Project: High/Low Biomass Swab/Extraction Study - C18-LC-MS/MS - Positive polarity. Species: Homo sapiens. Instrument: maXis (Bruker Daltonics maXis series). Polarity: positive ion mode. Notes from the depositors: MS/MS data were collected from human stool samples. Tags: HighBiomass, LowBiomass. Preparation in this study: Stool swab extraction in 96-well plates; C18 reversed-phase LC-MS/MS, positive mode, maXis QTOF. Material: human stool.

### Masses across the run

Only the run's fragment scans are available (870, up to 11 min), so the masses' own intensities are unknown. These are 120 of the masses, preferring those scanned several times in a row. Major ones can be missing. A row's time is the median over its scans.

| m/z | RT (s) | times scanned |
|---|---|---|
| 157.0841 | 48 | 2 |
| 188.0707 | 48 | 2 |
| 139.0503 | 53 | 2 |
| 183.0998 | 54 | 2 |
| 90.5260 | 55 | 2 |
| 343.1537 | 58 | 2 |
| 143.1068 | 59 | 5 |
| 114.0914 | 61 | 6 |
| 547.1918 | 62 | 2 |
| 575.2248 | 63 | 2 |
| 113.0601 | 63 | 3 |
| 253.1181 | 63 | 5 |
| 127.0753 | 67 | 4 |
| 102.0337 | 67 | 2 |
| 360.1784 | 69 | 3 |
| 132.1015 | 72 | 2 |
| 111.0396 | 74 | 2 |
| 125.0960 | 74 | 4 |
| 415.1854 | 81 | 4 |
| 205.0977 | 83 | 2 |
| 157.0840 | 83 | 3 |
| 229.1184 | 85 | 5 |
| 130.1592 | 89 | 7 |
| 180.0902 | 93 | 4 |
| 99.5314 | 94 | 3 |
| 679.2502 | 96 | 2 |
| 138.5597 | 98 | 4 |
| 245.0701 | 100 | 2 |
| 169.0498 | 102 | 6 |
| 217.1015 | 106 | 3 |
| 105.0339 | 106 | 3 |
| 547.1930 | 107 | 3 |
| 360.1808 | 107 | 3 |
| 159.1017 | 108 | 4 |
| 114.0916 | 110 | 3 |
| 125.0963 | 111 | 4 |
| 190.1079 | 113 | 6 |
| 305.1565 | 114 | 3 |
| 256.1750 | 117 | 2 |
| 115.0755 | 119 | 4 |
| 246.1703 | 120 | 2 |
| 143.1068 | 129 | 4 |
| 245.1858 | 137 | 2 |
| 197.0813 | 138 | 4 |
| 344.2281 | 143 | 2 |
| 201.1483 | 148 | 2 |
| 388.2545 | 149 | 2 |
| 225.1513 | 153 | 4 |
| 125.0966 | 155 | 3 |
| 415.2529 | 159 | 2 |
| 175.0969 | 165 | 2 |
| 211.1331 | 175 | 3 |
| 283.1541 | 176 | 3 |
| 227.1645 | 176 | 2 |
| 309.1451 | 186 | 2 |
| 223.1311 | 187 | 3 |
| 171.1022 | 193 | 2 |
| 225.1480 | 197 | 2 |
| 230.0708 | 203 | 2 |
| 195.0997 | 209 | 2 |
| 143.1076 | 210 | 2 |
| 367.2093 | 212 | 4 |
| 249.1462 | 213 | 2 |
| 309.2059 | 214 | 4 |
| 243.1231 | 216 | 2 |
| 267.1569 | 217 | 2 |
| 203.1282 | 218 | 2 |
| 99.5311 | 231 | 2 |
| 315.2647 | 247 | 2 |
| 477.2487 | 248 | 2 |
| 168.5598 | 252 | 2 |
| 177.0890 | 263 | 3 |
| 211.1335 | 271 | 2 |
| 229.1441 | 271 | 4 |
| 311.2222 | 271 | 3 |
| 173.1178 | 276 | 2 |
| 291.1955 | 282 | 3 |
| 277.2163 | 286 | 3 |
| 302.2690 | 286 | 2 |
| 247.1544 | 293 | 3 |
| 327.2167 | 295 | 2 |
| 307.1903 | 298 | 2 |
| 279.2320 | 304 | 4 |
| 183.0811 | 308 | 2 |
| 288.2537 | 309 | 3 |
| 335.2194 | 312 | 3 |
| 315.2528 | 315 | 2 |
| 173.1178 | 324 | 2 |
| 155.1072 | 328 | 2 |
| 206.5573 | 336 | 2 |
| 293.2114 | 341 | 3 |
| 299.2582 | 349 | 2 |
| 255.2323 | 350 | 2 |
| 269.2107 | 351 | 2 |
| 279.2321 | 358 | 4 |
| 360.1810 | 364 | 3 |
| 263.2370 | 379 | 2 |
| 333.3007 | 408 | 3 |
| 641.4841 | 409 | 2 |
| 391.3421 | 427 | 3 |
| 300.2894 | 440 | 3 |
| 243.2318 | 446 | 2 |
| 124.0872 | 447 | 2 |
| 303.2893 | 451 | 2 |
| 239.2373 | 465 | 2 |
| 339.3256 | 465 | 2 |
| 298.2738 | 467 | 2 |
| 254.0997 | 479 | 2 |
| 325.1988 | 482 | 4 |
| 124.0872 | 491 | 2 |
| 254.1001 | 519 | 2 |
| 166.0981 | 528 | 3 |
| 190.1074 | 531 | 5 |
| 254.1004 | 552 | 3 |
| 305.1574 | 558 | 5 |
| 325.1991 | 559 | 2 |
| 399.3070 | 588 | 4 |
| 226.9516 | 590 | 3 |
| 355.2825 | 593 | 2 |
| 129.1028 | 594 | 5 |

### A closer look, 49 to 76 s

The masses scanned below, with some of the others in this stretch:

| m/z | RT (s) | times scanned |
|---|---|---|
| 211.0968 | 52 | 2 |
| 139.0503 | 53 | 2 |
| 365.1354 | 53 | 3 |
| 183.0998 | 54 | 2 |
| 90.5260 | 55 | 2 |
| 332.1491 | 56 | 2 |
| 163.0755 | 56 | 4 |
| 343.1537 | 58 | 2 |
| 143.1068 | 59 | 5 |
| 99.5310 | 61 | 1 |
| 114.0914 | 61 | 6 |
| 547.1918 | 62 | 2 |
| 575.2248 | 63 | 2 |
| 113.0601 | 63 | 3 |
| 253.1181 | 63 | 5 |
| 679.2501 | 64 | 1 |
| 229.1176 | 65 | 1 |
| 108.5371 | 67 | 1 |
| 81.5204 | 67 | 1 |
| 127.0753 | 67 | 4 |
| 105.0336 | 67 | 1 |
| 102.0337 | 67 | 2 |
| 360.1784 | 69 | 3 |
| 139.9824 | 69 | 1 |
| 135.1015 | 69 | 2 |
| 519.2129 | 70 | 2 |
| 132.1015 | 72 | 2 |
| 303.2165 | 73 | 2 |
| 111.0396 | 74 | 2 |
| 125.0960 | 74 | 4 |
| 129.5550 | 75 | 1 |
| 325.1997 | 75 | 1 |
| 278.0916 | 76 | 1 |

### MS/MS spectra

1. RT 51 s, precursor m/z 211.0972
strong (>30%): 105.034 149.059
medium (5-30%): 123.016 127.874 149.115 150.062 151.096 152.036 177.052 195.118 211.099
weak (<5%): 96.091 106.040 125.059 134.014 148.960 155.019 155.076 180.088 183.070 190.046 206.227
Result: C11H15O4+; most likely C11H14O4 as [M+H]+. No structure assigned. (p = 0.85).
Fragment ions:
- m/z 105.034 C7H5O+ loss of C4H10O3
- m/z 125.059 C7H9O2+ loss of C4H6O2
- m/z 149.059 C9H9O2+ loss of C2H6O2
- m/z 211.099 precursor
Chance of each structure for C11H14O4 [M+H]+:
- 2-(2-Hydroxyethoxy)ethyl benzoate, O=C(OCCOCCO)c1ccccc1 45%
- not listed 55%

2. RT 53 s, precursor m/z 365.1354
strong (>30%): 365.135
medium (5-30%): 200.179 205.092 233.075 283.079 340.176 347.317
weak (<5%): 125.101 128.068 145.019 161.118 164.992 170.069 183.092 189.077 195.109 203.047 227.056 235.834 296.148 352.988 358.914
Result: Ion formula probably C20H22NaO5+. This ion alone may not settle the call.

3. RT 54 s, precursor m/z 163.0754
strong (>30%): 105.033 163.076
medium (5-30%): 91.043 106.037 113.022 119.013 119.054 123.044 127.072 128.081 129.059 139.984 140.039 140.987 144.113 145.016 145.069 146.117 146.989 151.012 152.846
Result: C10H11O2+; most likely C10H10O2 as [M+H]+. No structure assigned. Much of the strong signal is not assigned to this ion.

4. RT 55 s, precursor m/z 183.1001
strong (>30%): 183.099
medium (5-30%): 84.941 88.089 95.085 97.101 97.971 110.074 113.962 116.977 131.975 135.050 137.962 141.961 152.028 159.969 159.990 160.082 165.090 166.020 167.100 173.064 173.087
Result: Precursor loses H2O to 165.090. By mass alone: 97.101 C7H13+.

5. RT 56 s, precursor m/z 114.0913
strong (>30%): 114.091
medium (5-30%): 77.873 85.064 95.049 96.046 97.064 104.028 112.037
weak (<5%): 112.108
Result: Ion formula probably C6H12NO+.

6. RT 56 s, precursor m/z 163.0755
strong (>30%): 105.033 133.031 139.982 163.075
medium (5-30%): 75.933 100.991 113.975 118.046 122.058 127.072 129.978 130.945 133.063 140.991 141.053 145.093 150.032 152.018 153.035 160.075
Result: Ion formula probably C10H11O2+. Possibly formed in the source. Much of the strong signal is not assigned to this ion.

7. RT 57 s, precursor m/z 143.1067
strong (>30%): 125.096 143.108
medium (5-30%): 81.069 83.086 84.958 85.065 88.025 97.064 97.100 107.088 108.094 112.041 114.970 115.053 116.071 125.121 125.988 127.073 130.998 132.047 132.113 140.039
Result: Ion formula C8H15O2+; adduct and structure open.

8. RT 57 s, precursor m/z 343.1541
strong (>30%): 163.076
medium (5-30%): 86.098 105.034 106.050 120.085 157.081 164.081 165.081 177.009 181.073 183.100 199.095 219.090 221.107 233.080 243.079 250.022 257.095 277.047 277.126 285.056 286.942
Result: [M+H]+ of C20H22O5; probably Di(propylene glycol) dibenzoate, CC(COCC(C)OC(=O)c1ccccc1)OC(=O)c1ccccc1 or a near isomer. (p = 0.74).
Fragment ions:
- m/z 105.034 C7H5O+
- m/z 163.076 C10H11O2+ loss of C10H12O3
- m/z 183.100 C10H15O3+ loss of C10H8O2
- m/z 233.080 C13H13O4+ loss of C7H10O
- m/z 243.079 C18H11O+
- m/z 257.095 C19H13O+
Chance of each structure for C20H22O5 [M+H]+:
- Di(propylene glycol) dibenzoate, CC(COCC(C)OC(=O)c1ccccc1)OC(=O)c1ccccc1 43%
- 2-(2-benzoyloxypropoxy)propyl benzoate, CC(COC(=O)c1ccccc1)OCC(C)OC(=O)c1ccccc1 6%
- 3-(3-benzoyloxypropoxy)propyl benzoate, O=C(OCCCOCCCOC(=O)c1ccccc1)c1ccccc1 6%
- not listed 45%

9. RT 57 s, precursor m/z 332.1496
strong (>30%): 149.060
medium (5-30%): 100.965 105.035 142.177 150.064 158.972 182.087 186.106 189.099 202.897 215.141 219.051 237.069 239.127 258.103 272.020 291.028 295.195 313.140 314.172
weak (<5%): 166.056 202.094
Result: Ion formula probably C18H22NO5+. (p = 0.80).
Fragment ions:
- m/z 149.060 C9H9O2+ loss of C9H13NO3
- m/z 239.127 C13H19O4+ loss of C5H3NO

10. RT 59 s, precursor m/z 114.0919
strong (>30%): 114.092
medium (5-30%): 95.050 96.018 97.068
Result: Ion formula C6H12NO+; adduct and structure open.

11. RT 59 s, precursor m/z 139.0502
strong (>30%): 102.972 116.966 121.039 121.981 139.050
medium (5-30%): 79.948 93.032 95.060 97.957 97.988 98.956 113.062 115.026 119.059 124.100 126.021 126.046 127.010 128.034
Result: C6H7N2O2+; most likely C6H6N2O2 as [M+H]+. No structure assigned. Much of the strong signal is not assigned to this ion.

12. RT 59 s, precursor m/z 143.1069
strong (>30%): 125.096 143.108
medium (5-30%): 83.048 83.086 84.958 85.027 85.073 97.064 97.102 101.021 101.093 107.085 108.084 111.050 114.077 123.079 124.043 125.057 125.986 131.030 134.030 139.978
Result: Ion formula C8H15O2+; adduct and structure open.

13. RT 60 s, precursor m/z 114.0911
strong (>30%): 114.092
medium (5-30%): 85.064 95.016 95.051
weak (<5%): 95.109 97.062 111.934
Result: Ion formula probably C6H12NO+.

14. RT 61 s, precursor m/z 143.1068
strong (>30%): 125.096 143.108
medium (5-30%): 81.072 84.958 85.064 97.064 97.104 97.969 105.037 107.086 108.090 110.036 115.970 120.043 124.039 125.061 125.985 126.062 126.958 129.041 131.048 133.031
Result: C8H15O2+; most likely C8H14O2 as [M+H]+. No structure assigned. (p = 0.72).
Fragment ions:
- m/z 85.064 C5H9O+ loss of C3H6O
- m/z 97.064 C6H9O+ loss of C2H6O
- m/z 107.086 C8H11+ loss of 2 H2O
- m/z 125.096 C8H13O+ loss of H2O
- m/z 143.108 precursor
Chance of each structure for C8H14O2 [M+H]+:
- CCCC1CCCC(=O)O1 23%
- 4,6-dimethyloxepan-2-one, CC1COC(=O)CC(C)C1 14%
- 5,7-dimethyloxepan-2-one, CC1CCC(=O)OC(C)C1 10%
- gamma-Octanolactone, CCCCC1CCC(=O)O1 5%
- 7-ethyloxepan-2-one, CCC1CCCCC(=O)O1 3%
- not listed 45%

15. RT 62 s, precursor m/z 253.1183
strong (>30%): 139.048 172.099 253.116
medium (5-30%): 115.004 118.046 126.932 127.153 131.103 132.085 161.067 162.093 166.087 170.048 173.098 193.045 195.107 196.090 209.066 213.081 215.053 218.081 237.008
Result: Ion formula probably C12H17N2O4+. A better scan would help confirm this. Much of the strong signal is not assigned to this ion.

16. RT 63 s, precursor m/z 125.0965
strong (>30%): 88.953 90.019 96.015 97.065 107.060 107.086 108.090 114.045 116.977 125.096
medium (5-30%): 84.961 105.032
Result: Ion formula probably C8H13O+.

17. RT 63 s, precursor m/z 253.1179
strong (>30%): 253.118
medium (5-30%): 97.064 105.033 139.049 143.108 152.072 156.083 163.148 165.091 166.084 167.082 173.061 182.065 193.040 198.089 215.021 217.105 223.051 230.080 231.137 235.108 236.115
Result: Ion formula probably C12H17N2O4+. A better scan would help confirm this. Much of the strong signal is not assigned to this ion.

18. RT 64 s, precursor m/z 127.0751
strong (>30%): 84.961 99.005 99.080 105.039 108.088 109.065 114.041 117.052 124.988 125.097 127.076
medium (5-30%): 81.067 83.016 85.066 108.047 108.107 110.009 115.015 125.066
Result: C7H11O2+; most likely C7H10O2 as [M+H]+. No structure assigned.

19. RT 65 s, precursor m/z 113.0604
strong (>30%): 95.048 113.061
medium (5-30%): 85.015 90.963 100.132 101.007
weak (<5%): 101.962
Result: C6H9O2+; most likely C6H8O2 as [M+H]+. No structure assigned.

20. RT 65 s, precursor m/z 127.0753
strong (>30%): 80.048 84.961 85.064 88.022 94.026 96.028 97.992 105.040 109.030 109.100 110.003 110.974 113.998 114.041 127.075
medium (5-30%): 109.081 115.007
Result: Ion formula probably C7H11O2+. A better scan would help confirm this. Much of the strong signal is not assigned to this ion.

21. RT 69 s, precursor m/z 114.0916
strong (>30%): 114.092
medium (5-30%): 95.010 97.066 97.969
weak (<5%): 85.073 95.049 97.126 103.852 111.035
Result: Ion formula probably C6H12NO+.

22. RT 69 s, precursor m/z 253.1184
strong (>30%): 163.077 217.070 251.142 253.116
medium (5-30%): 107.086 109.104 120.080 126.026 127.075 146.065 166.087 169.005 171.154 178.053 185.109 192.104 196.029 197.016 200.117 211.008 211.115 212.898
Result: Ion formula probably C12H17N2O4+. A better scan would help confirm this. Much of the strong signal is not assigned to this ion.

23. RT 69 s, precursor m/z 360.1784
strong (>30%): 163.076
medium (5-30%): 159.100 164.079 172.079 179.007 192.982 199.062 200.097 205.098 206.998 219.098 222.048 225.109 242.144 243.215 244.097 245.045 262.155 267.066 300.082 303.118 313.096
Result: Ion formula probably C20H26NO5+. A better scan would help confirm this. (p = 0.74).
Fragment ions:
- m/z 163.076 C10H11O2+ loss of C10H15NO3
- m/z 199.062 C9H11O5+ loss of C11H15N
- m/z 244.097 C14H14NO3+ loss of C6H12O2
- m/z 245.045 C13H9O5+ loss of C7H17N

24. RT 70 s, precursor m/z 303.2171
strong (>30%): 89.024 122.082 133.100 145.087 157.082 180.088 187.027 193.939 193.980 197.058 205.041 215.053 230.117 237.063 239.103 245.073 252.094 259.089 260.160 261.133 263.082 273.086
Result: Ion formula probably C16H31O5+. Much of the strong signal is not assigned to this ion.

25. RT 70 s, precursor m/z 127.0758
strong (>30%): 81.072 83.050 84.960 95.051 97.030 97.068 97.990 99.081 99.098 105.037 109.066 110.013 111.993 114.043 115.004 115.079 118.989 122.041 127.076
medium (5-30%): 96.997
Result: C7H11O2+; most likely C7H10O2 as [M+H]+. No structure assigned. Much of the strong signal is not assigned to this ion.

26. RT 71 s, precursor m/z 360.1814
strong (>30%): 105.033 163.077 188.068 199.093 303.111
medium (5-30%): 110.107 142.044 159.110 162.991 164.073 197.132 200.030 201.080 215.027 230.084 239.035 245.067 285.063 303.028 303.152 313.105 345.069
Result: Ion formula probably C20H26NO5+. Much of the strong signal is not assigned to this ion.

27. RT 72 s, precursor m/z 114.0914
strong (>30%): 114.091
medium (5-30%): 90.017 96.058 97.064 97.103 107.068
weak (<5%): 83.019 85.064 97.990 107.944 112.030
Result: Ion formula probably C6H12NO+.

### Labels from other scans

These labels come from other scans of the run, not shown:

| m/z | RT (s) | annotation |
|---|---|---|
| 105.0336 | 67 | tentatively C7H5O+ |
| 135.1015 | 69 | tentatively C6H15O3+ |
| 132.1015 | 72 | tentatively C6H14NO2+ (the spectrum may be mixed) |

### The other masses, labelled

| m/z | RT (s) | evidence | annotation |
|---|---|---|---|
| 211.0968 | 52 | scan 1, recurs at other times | probably C11H14O4 [M+H]+ (perhaps background, or a peak's tail) |
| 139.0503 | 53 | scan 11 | probably C6H6N2O2 [M+H]+ (the spectrum may be mixed) |
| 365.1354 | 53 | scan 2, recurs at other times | tentatively C20H22NaO5+ (perhaps background, or a peak's tail) |
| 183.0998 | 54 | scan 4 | no label |
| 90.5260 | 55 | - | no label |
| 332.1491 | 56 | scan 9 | tentatively C18H22NO5+ |
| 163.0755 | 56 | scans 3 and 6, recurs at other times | probably C10H10O2 [M+H]+ (the spectrum may be mixed) (perhaps background, or a peak's tail) |
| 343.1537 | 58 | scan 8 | likely Di(propylene glycol) dibenzoate or an isomer, C20H22O5 [M+H]+, usually a lab contaminant |
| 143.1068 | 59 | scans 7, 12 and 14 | probably C8H14O2 [M+H]+ |
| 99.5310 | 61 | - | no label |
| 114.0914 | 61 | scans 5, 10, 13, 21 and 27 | tentatively C6H12NO+ |
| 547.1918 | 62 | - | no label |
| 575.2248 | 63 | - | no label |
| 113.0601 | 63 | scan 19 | probably C6H8O2 [M+H]+ |
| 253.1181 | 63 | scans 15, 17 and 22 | tentatively C12H17N2O4+ (the spectrum may be mixed) |
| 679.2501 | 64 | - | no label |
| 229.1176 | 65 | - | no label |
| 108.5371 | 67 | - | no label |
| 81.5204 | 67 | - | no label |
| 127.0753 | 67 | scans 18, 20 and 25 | probably C7H10O2 [M+H]+ |
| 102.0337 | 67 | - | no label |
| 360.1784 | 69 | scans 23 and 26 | tentatively C20H26NO5+ |
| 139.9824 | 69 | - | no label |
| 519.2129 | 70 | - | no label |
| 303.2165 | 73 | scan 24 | tentatively C16H31O5+ (the spectrum may be mixed) |
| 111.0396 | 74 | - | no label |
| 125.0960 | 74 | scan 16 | tentatively C8H13O+ |
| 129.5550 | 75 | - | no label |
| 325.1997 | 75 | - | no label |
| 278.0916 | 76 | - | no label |